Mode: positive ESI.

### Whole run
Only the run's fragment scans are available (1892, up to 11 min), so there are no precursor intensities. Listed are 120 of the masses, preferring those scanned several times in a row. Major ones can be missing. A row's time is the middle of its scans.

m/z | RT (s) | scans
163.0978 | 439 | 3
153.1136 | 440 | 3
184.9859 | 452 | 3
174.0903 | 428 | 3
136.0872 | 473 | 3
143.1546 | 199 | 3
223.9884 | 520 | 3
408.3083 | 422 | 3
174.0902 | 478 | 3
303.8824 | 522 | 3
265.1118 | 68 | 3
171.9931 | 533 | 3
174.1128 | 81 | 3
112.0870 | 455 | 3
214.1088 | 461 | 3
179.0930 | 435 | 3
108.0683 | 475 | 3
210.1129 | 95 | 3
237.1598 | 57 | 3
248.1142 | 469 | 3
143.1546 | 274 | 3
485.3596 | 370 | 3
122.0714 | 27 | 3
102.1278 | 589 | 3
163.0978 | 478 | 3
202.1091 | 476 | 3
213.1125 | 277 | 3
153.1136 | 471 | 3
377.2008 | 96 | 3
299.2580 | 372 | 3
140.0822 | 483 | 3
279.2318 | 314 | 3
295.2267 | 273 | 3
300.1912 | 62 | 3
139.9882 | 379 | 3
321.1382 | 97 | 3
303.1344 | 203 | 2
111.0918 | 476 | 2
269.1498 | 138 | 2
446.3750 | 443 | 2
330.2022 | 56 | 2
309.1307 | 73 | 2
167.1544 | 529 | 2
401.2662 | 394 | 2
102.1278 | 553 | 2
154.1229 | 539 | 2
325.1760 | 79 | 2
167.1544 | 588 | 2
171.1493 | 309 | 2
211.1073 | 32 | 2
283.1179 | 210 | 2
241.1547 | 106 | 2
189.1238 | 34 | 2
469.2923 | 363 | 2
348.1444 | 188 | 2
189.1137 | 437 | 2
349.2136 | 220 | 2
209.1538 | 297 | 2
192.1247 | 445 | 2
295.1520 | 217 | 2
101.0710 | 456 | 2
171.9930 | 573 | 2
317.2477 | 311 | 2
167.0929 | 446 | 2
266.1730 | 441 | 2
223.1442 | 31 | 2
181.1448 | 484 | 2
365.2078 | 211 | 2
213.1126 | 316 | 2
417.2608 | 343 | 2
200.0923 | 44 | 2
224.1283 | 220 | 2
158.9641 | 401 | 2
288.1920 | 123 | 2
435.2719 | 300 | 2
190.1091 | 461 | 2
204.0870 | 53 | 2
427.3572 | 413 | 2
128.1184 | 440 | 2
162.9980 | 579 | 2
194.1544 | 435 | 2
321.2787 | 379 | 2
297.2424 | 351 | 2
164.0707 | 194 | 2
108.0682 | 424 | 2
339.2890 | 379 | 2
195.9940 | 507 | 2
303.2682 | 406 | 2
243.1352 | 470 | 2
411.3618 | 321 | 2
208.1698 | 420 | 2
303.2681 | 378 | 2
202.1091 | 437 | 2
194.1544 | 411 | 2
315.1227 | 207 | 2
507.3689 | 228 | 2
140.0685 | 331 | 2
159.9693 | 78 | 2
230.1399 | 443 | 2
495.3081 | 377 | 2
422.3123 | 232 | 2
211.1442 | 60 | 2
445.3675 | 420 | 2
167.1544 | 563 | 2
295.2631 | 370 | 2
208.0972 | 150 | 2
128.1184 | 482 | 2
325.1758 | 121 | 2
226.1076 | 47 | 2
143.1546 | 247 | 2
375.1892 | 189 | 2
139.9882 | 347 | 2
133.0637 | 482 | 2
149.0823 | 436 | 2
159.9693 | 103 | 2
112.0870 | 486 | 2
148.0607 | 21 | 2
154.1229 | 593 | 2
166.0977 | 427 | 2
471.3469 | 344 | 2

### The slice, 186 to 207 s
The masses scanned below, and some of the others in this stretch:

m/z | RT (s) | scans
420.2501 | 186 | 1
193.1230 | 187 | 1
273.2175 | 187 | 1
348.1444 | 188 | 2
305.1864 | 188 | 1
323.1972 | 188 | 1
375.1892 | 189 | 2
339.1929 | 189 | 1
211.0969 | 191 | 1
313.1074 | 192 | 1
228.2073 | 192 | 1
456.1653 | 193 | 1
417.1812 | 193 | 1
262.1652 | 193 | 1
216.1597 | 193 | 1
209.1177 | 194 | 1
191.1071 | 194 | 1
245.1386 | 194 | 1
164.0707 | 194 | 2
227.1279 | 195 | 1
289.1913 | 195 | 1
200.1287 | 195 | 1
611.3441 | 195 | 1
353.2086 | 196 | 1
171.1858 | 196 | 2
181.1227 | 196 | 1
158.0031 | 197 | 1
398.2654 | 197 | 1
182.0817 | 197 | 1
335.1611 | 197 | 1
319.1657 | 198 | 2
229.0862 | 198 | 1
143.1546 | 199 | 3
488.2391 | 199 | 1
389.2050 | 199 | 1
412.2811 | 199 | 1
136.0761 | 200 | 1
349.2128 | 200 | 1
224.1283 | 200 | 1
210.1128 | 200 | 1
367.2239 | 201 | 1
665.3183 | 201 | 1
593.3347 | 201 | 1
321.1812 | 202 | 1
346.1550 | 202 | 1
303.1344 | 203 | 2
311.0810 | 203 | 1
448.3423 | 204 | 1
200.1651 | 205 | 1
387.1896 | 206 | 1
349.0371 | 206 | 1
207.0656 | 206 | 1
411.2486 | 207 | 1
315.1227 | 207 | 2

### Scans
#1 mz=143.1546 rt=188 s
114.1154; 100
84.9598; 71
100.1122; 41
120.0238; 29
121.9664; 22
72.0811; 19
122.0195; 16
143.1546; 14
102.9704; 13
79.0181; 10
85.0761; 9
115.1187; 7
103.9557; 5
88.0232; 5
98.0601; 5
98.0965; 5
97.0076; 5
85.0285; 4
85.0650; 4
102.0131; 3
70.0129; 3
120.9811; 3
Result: Ion C8H19N2+, likely [M+H]+ of C8H18N2; structure open.

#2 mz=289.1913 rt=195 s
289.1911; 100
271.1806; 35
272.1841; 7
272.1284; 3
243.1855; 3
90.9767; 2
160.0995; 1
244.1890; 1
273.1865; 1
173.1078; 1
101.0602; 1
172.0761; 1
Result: Ion C17H25N2O2+, likely [M+H]+ of C17H24N2O2; structure open. (p = 0.95).
Ranked candidates for C17H24N2O2 [M+H]+: Cc1cc2nc(CCCCCCCC(=O)O)[nH]c2cc1C (in silico), p=0.12 | none of these, p=0.88
Peaks: 243.1855 C16H23N2+ loss of CH2O2 | 271.1806 C17H23N2O+ loss of H2O | 289.1911 precursor

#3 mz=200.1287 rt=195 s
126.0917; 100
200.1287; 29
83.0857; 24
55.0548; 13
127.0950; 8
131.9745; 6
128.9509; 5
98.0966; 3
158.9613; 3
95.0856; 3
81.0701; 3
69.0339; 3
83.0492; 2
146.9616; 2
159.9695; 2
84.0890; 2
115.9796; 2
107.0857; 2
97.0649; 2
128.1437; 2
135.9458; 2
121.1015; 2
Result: The ion is C10H18NO3+. (p = 0.97).
Peaks: 55.0548 C4H7+ | 83.0857 C6H11+ | 126.0917 C7H12NO+ loss of C3H6O2 | 200.1287 precursor

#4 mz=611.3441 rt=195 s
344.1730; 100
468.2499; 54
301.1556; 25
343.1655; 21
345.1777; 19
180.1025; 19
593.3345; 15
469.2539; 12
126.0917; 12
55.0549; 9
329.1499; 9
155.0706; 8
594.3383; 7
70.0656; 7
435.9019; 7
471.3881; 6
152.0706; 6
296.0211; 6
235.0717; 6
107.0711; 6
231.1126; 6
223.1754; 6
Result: Ion C33H47N4O7+, likely [M+H]+ of C33H46N4O7; structure open. (p = 0.93). Likely class: Tetrapyrroles and derivatives.
Peaks: 55.0549 C4H7+ | 70.0656 C4H8N+ | 107.0711 C4H11O3+ | 126.0917 C7H12NO+ | 152.0706 C8H10NO2+ | 155.0706 C8H11O3+ | 180.1025 C10H14NO2+ | 231.1126 C13H15N2O2+ | 235.0717 C11H11N2O4+ | 301.1556 C17H21N2O3+ | 329.1499 C18H21N2O4+ | 343.1655 C19H23N2O4+ | 344.1730 C19H24N2O4+• | 468.2499 C26H34N3O5+ | 593.3345 C33H45N4O6+ loss of H2O

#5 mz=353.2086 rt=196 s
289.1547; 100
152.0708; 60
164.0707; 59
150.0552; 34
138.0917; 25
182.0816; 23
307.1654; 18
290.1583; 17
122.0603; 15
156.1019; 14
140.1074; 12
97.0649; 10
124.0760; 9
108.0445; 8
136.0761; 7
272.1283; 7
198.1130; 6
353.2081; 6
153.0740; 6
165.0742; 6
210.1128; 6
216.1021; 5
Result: Ion formula probably C18H29N2O5+. This ion alone may not settle the call. (p = 0.51).
Peaks: 97.0649 C6H9O+ | 108.0445 C6H6NO+ | 122.0603 C7H8NO+ | 124.0760 C7H10NO+ | 136.0761 C8H10NO+ | 138.0917 C8H12NO+ | 140.1074 C8H14NO+ | 150.0552 C8H8NO2+ | 152.0708 C8H10NO2+ | 156.1019 C8H14NO2+ | 164.0707 C9H10NO2+ | 182.0816 C9H12NO3+ | 198.1130 C10H16NO3+ | 210.1128 C11H16NO3+ | 272.1283 C16H18NO3+ | 289.1547 C16H21N2O3+ | 307.1654 C16H23N2O4+ loss of C2H6O | 353.2081 precursor

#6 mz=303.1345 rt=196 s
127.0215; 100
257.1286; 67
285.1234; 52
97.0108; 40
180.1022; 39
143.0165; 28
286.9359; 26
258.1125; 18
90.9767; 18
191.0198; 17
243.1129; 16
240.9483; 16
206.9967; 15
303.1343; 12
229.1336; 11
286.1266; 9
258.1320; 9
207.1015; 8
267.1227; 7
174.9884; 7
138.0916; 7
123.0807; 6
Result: Ion formula probably C16H19N2O4+. A better scan would help confirm this. Much of the strong signal is not assigned to this ion.

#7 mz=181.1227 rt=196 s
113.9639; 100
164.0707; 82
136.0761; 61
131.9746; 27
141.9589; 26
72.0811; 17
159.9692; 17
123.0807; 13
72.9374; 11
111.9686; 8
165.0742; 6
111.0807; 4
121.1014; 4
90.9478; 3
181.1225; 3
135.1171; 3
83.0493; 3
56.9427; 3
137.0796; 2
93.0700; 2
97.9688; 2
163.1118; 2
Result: Ion C11H17O2+, likely [M+H]+ of C11H16O2; structure open. Much of the strong signal is not assigned to this ion.

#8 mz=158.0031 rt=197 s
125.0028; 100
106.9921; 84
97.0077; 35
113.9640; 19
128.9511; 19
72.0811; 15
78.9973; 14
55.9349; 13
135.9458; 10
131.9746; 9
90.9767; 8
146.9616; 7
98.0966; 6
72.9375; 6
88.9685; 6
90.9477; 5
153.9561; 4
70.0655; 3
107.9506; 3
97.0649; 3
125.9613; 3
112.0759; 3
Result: Formula: undetermined. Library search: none.

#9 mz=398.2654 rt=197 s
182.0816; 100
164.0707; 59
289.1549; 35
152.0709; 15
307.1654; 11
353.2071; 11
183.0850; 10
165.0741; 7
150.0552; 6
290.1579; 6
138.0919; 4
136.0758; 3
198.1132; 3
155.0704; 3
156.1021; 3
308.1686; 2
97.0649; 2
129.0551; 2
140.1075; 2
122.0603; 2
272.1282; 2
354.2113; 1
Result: Precursor loses C2H7N to 353.2071. Fragments with one fitting formula: 152.0709 C8H10NO2+. Formula candidates: C20H36N3O5+, score 0.20. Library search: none.

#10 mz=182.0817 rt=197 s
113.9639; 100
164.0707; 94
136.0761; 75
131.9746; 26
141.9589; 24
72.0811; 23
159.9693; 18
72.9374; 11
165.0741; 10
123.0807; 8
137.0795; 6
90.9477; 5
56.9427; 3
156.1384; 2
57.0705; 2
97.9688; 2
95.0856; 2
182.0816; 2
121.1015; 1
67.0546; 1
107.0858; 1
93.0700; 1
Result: Ion formula probably C9H12NO3+.

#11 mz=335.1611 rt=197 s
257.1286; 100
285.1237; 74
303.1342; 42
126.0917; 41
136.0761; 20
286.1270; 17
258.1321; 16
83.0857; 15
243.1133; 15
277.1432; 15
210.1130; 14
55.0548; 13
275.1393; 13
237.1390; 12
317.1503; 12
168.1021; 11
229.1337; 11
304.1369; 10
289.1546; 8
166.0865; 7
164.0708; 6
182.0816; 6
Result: Ion C17H23N2O5+, likely [M+H]+ of C17H22N2O5; structure open. (p = 0.91).
Peaks: 55.0548 C4H7+ | 83.0857 C6H11+ | 126.0917 C7H12NO+ | 136.0761 C8H10NO+ | 164.0708 C9H10NO2+ | 166.0865 C9H12NO2+ | 168.1021 C9H14NO2+ | 182.0816 C9H12NO3+ | 210.1130 C11H16NO3+ | 229.1337 C14H17N2O+ | 237.1390 C16H17N2+ | 243.1133 C14H15N2O2+ loss of C3H8O3 | 257.1286 C15H17N2O2+ loss of C2H6O3 | 275.1393 C15H19N2O3+ loss of C2H4O2 | 277.1432 C16H21O4+ loss of CH2N2O | 285.1237 C16H17N2O3+ | 289.1546 C16H21N2O3+ loss of CH2O2 | 303.1342 C16H19N2O4+ loss of CH4O | 317.1503 C17H21N2O4+ loss of H2O

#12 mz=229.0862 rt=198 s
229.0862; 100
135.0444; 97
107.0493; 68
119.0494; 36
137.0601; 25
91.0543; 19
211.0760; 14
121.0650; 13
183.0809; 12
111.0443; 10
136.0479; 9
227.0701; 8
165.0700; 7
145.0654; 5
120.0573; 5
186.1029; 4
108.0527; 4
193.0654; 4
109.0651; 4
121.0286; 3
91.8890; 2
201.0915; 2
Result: [M+H]+ of C14H12O3, probably O=C1C=C(C=Cc2ccc(O)cc2)C=C(O)C1. (p = 0.73). Likely class: Stilbenes.
Ranked candidates for C14H12O3 [M+H]+: O=C1C=C(C=Cc2ccc(O)cc2)C=C(O)C1, p=0.73 | none of these, p=0.27
Peaks: 91.0543 C7H7+ benzyl/tropylium | 107.0493 C7H7O+ | 111.0443 C6H7O2+ | 119.0494 C8H7O+ | 121.0650 C8H9O+ | 135.0444 C8H7O2+ loss of C6H6O | 137.0601 C8H9O2+ loss of C6H4O | 145.0654 C10H9O+ loss of C4H4O2 | 165.0700 C13H9+ loss of CH2O2 + H2O | 183.0809 C13H11O+ loss of CH2O2 | 193.0654 C14H9O+ loss of 2 H2O | 211.0760 C14H11O2+ loss of H2O | 229.0862 precursor

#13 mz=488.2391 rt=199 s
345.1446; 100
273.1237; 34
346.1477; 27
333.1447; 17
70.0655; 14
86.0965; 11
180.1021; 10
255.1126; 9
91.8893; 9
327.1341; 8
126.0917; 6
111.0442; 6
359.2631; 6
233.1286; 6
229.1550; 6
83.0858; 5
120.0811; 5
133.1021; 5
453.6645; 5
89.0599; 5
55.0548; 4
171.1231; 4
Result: The ion is C25H34N3O7+. (p = 0.95). Likely class: Tetrapyrroles and derivatives.
Peaks: 55.0548 C4H7+ | 70.0655 C4H8N+ | 83.0858 C6H11+ | 86.0965 C5H12N+ | 111.0442 C6H7O2+ | 120.0811 C8H10N+ | 126.0917 C7H12NO+ | 133.1021 C10H13+ | 180.1021 C10H14NO2+ | 229.1550 C11H21N2O3+ | 233.1286 C13H17N2O2+ | 255.1126 C15H15N2O2+ | 273.1237 C15H17N2O3+ | 327.1341 C18H19N2O4+ | 333.1447 C17H21N2O5+ | 345.1446 C18H21N2O5+

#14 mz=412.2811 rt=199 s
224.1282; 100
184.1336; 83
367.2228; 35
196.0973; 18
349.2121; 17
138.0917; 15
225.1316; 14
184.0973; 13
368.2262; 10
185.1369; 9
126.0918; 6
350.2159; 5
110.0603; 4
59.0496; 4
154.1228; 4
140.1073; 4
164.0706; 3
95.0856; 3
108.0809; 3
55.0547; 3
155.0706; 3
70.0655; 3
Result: Ion C21H38N3O5+, likely [M+NH4]+ of C21H34N2O5; structure open. (p = 0.82).
Peaks: 59.0496 C3H7O+ | 110.0603 C6H8NO+ | 126.0918 C7H12NO+ | 138.0917 C8H12NO+ | 154.1228 C9H16NO+ | 184.0973 C9H14NO3+ | 184.1336 C10H18NO2+ | 196.0973 C10H14NO3+ | 224.1282 C12H18NO3+ | 349.2121 C19H29N2O4+ | 367.2228 C19H31N2O5+ loss of C2H7N

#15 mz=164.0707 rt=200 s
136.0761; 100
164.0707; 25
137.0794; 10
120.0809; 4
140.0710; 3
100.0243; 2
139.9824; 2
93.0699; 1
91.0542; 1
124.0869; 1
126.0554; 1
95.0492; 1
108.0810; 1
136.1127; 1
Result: The ion is C9H10NO2+. A better scan would help confirm this. (p = 0.98).
Peaks: 136.0761 C8H10NO+ loss of CO | 164.0707 precursor

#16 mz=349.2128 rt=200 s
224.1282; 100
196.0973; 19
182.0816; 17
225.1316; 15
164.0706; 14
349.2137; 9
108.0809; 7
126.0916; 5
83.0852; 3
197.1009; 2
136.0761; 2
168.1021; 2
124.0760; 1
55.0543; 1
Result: Formula candidates: C19H29N2O4+, score 0.53. If right, neutral C19H28N2O4, [M+H]+. Assuming C19H29N2O4+: assigned ions: 224.1282 C12H18NO3+, 196.0973 C10H14NO3+, 182.0816 C9H12NO3+, 164.0706 C9H10NO2+, 126.0916 C7H12NO+, 108.0809 C7H10N+. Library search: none.

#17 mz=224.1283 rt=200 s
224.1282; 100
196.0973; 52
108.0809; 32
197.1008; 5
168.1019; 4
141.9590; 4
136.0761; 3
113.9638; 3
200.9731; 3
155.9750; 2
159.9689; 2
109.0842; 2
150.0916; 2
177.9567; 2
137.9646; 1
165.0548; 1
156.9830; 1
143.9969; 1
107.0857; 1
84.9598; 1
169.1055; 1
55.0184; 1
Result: Ion formula probably C12H18NO3+. (p = 0.62).
Peaks: 108.0809 C7H10N+ | 136.0761 C8H10NO+ loss of C4H8O2 | 150.0916 C9H12NO+ loss of C3H6O2 | 168.1019 C9H14NO2+ loss of C3H4O | 196.0973 C10H14NO3+ loss of C2H4 | 224.1282 precursor

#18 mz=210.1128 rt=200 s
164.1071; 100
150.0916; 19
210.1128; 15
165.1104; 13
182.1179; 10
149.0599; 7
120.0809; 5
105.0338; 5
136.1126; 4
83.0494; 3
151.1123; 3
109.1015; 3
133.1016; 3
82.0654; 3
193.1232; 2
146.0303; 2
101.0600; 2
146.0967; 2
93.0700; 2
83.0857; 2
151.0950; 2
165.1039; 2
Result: The ion is C11H16NO3+. (p = 1.00).
Peaks: 105.0338 C7H5O+ | 120.0809 C8H10N+ loss of C3H6O3 | 149.0599 C9H9O2+ loss of C2H7NO | 150.0916 C9H12NO+ loss of C2H4O2 | 164.1071 C10H14NO+ loss of CH2O2 | 182.1179 C10H16NO2+ loss of CO | 210.1128 precursor

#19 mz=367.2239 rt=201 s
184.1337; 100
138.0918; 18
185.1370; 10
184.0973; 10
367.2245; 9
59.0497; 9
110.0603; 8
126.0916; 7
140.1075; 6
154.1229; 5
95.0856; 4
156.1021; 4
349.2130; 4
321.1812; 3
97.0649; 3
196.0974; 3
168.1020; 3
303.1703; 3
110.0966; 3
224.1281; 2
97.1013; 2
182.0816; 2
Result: Ion formula probably C19H31N2O5+. A better scan would help confirm this. (p = 0.71).
Peaks: 59.0497 C3H7O+ | 95.0856 C7H11+ | 110.0603 C6H8NO+ | 126.0916 C7H12NO+ | 138.0918 C8H12NO+ | 140.1075 C8H14NO+ | 154.1229 C9H16NO+ | 184.0973 C9H14NO3+ | 184.1337 C10H18NO2+ | 367.2245 precursor

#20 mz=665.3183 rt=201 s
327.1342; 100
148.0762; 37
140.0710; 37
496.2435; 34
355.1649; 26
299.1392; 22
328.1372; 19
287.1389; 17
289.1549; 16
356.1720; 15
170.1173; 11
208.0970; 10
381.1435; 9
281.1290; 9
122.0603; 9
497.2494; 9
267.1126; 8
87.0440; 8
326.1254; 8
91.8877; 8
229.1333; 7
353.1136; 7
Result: Fragments with one fitting formula: 140.0710 C7H10NO2+, 122.0603 C7H8NO+, 87.0440 C4H7O2+. Formula: undetermined. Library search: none.

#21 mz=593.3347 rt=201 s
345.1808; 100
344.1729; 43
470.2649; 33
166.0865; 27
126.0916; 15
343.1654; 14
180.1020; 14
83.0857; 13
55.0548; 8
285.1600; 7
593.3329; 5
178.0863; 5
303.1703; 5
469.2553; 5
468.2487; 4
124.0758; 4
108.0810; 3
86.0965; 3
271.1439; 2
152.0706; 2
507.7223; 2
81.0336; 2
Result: Ion C33H45N4O6+, likely [M+H]+ of C33H44N4O6; structure open. (p = 0.96). Likely class: Tetrapyrroles and derivatives.
Ranked candidates for C33H44N4O6 [M+H]+: Urobilinogen, CCC1=C(C)C(Cc2[nH]c(Cc3[nH]c(CC4NC(=O)C(C)=C4CC)c(C)c3CCC(=O)O)c(CCC(=O)O)c2C)NC1=O, p=0.47 | none of these, p=0.53
Peaks: 55.0548 C4H7+ | 83.0857 C6H11+ | 126.0916 C7H12NO+ | 166.0865 C9H12NO2+ | 178.0863 C10H12NO2+ | 180.1020 C10H14NO2+ | 285.1600 C17H21N2O2+ | 303.1703 C17H23N2O3+ | 343.1654 C19H23N2O4+ | 344.1729 C19H24N2O4+• | 345.1808 C19H25N2O4+ | 468.2487 C26H34N3O5+ | 470.2649 C26H36N3O5+ | 593.3329 precursor

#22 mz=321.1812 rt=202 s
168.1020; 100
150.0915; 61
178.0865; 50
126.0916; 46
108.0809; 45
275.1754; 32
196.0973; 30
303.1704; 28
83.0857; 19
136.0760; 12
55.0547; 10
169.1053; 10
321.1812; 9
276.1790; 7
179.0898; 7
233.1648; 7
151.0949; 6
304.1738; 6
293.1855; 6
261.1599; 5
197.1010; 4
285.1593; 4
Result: Ion C17H25N2O4+, likely [M+H]+ of C17H24N2O4; structure open. (p = 0.92).
Peaks: 55.0547 C4H7+ | 83.0857 C6H11+ | 108.0809 C7H10N+ | 126.0916 C7H12NO+ | 136.0760 C8H10NO+ | 150.0915 C9H12NO+ | 168.1020 C9H14NO2+ | 178.0865 C10H12NO2+ | 196.0973 C10H14NO3+ | 233.1648 C14H21N2O+ loss of C3H4O3 | 261.1599 C15H21N2O2+ loss of C2H4O2 | 275.1754 C16H23N2O2+ loss of CH2O2 | 293.1855 C16H25N2O3+ loss of CO | 303.1704 C17H23N2O3+ loss of H2O | 321.1812 precursor

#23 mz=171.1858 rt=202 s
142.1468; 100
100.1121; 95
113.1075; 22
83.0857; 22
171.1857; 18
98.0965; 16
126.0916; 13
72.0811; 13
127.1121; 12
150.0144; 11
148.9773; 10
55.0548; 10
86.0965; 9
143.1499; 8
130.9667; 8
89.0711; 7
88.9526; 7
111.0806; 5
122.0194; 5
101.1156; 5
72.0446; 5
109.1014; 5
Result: Ion C10H23N2+, likely [M+H]+ of C10H22N2; structure open. (p = 0.84).
Peaks: 55.0548 C4H7+ | 72.0811 C4H10N+ loss of C6H13N | 83.0857 C6H11+ loss of C4H12N2 | 86.0965 C5H12N+ loss of C5H11N | 98.0965 C6H12N+ loss of C4H11N | 100.1121 C6H14N+ loss of C4H9N | 113.1075 C6H13N2+ loss of C4H10 | 171.1857 precursor

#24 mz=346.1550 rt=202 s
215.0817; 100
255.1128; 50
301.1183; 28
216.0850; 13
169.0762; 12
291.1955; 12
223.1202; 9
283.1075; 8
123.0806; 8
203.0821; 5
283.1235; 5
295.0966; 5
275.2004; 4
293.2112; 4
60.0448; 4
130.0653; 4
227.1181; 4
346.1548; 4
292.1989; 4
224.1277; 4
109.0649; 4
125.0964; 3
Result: Ion formula probably C21H20N3O2+. (p = 0.65).
Ranked candidates for C21H19N3O2 [M+H]+: Cn1c2ccccc2c2cc(C(=O)NCCc3ccccc3)nc(O)c21, p=0.14 | none of these, p=0.86
Peaks: 60.0448 C2H6NO+ | 123.0806 C8H11O+ | 130.0653 C9H8N+ | 169.0762 C11H9N2+ | 203.0821 C11H11N2O2+ | 215.0817 C12H11N2O2+ | 255.1128 C15H15N2O2+ loss of C6H5N | 283.1235 C20H15N2+ loss of CH5NO2 | 346.1548 precursor

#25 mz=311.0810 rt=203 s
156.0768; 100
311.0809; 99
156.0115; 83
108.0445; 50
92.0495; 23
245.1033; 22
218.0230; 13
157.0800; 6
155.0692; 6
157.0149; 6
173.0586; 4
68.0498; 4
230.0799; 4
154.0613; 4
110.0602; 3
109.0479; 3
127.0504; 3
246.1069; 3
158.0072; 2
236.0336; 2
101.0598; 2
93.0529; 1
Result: Putatively Sulfadimethoxine (C12H14N4O4S, [M+H]+): COc1cc(NS(=O)(=O)c2ccc(N)cc2)nc(OC)n1 Could also be Sulfadoxine (COc1ncnc(NS(=O)(=O)c2ccc(N)cc2)c1OC). Compound class: Benzenoids / Benzene and substituted derivatives.
Peaks: 92.0495 C6H6N+ | 108.0445 C6H6NO+ | 110.0602 C6H8NO+ | 127.0504 C5H7N2O2+ | 154.0613 C6H8N3O2+ | 156.0115 C6H6NO2S+ | 156.0768 C6H10N3O2+ | 218.0230 C6H8N3O4S+ loss of C6H7N | 245.1033 C12H13N4O2+ loss of H2O2S | 311.0809 precursor

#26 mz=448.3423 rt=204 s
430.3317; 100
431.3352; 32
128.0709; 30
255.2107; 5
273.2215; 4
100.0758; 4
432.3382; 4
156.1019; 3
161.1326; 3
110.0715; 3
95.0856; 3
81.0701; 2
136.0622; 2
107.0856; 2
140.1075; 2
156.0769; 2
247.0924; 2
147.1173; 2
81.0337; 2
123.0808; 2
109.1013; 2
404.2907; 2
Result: The ion is C27H46NO4+. (p = 1.00).
Peaks: 128.0709 C6H10NO2+ | 255.2107 C19H27+ | 273.2215 C19H29O+ | 430.3317 C27H44NO3+ loss of H2O

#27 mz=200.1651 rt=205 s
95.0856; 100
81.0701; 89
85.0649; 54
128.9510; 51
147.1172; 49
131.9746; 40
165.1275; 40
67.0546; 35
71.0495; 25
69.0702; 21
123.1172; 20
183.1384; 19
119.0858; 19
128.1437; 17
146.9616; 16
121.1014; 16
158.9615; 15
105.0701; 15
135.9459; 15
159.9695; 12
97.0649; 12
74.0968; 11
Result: The ion is C11H22NO2+. (p = 0.96).
Peaks: 67.0546 C5H7+ | 69.0702 C5H9+ | 71.0495 C4H7O+ | 81.0701 C6H9+ | 85.0649 C5H9O+ | 95.0856 C7H11+ | 97.0649 C6H9O+ | 105.0701 C8H9+ | 119.0858 C9H11+ | 121.1014 C9H13+ | 123.1172 C9H15+ loss of C2H7NO2 | 147.1172 C11H15+ loss of 2 H2O + NH3 | 165.1275 C11H17O+ loss of H2O + NH3 | 183.1384 C11H19O2+ loss of NH3

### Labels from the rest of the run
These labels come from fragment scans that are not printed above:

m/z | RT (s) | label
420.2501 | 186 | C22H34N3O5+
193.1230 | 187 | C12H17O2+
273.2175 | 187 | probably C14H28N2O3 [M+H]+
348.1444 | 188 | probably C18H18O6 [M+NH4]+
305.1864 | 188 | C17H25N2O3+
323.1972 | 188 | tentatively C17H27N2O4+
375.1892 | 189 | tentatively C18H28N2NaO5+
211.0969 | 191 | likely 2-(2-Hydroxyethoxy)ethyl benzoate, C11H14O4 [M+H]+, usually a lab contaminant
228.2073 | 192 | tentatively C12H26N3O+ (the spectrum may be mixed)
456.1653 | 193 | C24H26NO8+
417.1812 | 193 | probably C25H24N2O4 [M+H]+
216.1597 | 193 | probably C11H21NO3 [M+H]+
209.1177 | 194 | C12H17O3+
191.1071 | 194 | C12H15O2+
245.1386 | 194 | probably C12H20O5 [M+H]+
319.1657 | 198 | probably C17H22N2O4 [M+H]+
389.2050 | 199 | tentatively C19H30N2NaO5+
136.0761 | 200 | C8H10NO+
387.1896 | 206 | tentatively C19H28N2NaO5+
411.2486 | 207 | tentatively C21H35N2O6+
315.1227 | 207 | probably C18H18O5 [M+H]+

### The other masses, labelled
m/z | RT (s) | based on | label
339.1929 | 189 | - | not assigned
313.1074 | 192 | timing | probably [M+H-H2O]+ of the molecule that gives 348.1444 (C18H18O6)
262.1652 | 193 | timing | probably [M+NH4]+ of the molecule that gives 245.1386 (C12H20O5)
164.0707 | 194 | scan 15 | probably C9H10NO2+
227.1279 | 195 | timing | probably [M+H-H2O]+ of the molecule that gives 245.1386 (C12H20O5)
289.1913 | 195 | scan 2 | probably C17H24N2O2 [M+H]+
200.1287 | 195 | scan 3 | C10H18NO3+
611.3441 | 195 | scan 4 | probably C33H46N4O7 [M+H]+
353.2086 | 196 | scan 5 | tentatively C18H29N2O5+
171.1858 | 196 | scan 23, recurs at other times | probably C10H22N2 [M+H]+ (perhaps background, or a peak's tail)
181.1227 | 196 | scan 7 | probably C11H16O2 [M+H]+ (the spectrum may be mixed)
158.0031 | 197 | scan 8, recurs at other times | not assigned (perhaps background, or a peak's tail)
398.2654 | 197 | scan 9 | not assigned
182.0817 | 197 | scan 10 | tentatively C9H12NO3+
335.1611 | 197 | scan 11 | probably C17H22N2O5 [M+H]+
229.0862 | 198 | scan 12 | likely O=C1C=C(C=Cc2ccc(O)cc2)C=C(O)C1, C14H12O3 [M+H]+
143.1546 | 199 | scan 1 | probably C8H18N2 [M+H]+
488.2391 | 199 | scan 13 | C25H34N3O7+
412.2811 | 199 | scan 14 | probably C21H34N2O5 [M+NH4]+
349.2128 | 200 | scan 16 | not assigned
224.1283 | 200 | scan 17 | tentatively C12H18NO3+
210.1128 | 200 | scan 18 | C11H16NO3+
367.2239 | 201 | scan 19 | tentatively C19H31N2O5+
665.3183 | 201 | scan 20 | not assigned
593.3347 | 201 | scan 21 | probably C33H44N4O6 [M+H]+
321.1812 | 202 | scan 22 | probably C17H24N2O4 [M+H]+
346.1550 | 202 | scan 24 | tentatively C21H20N3O2+
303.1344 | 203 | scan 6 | tentatively C16H19N2O4+ (the spectrum may be mixed)
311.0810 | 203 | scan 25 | putatively Sulfadimethoxine or an isomer, C12H14N4O4S [M+H]+, often an added standard
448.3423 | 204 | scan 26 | C27H46NO4+
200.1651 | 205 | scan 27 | C11H22NO2+
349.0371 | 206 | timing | probably [M+K]+ of the molecule that gives 311.0810 (putatively Sulfadimethoxine or an isomer), often an added standard
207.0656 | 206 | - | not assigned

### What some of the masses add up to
- At 188 s, 2 masses probably come from one molecule, C18H18O6: 348.1444 [M+NH4]+ and 313.1074 [M+H-H2O]+.
- At 194 s, 3 masses probably come from one molecule, C12H20O5: 245.1386 [M+H]+, 262.1652 [M+NH4]+ and 227.1279 [M+H-H2O]+.
- At 203 s, 2 masses probably come from one molecule, putatively Sulfadimethoxine or an isomer (C12H14N4O4S), often an added standard: 311.0810 [M+H]+ and 349.0371 [M+K]+.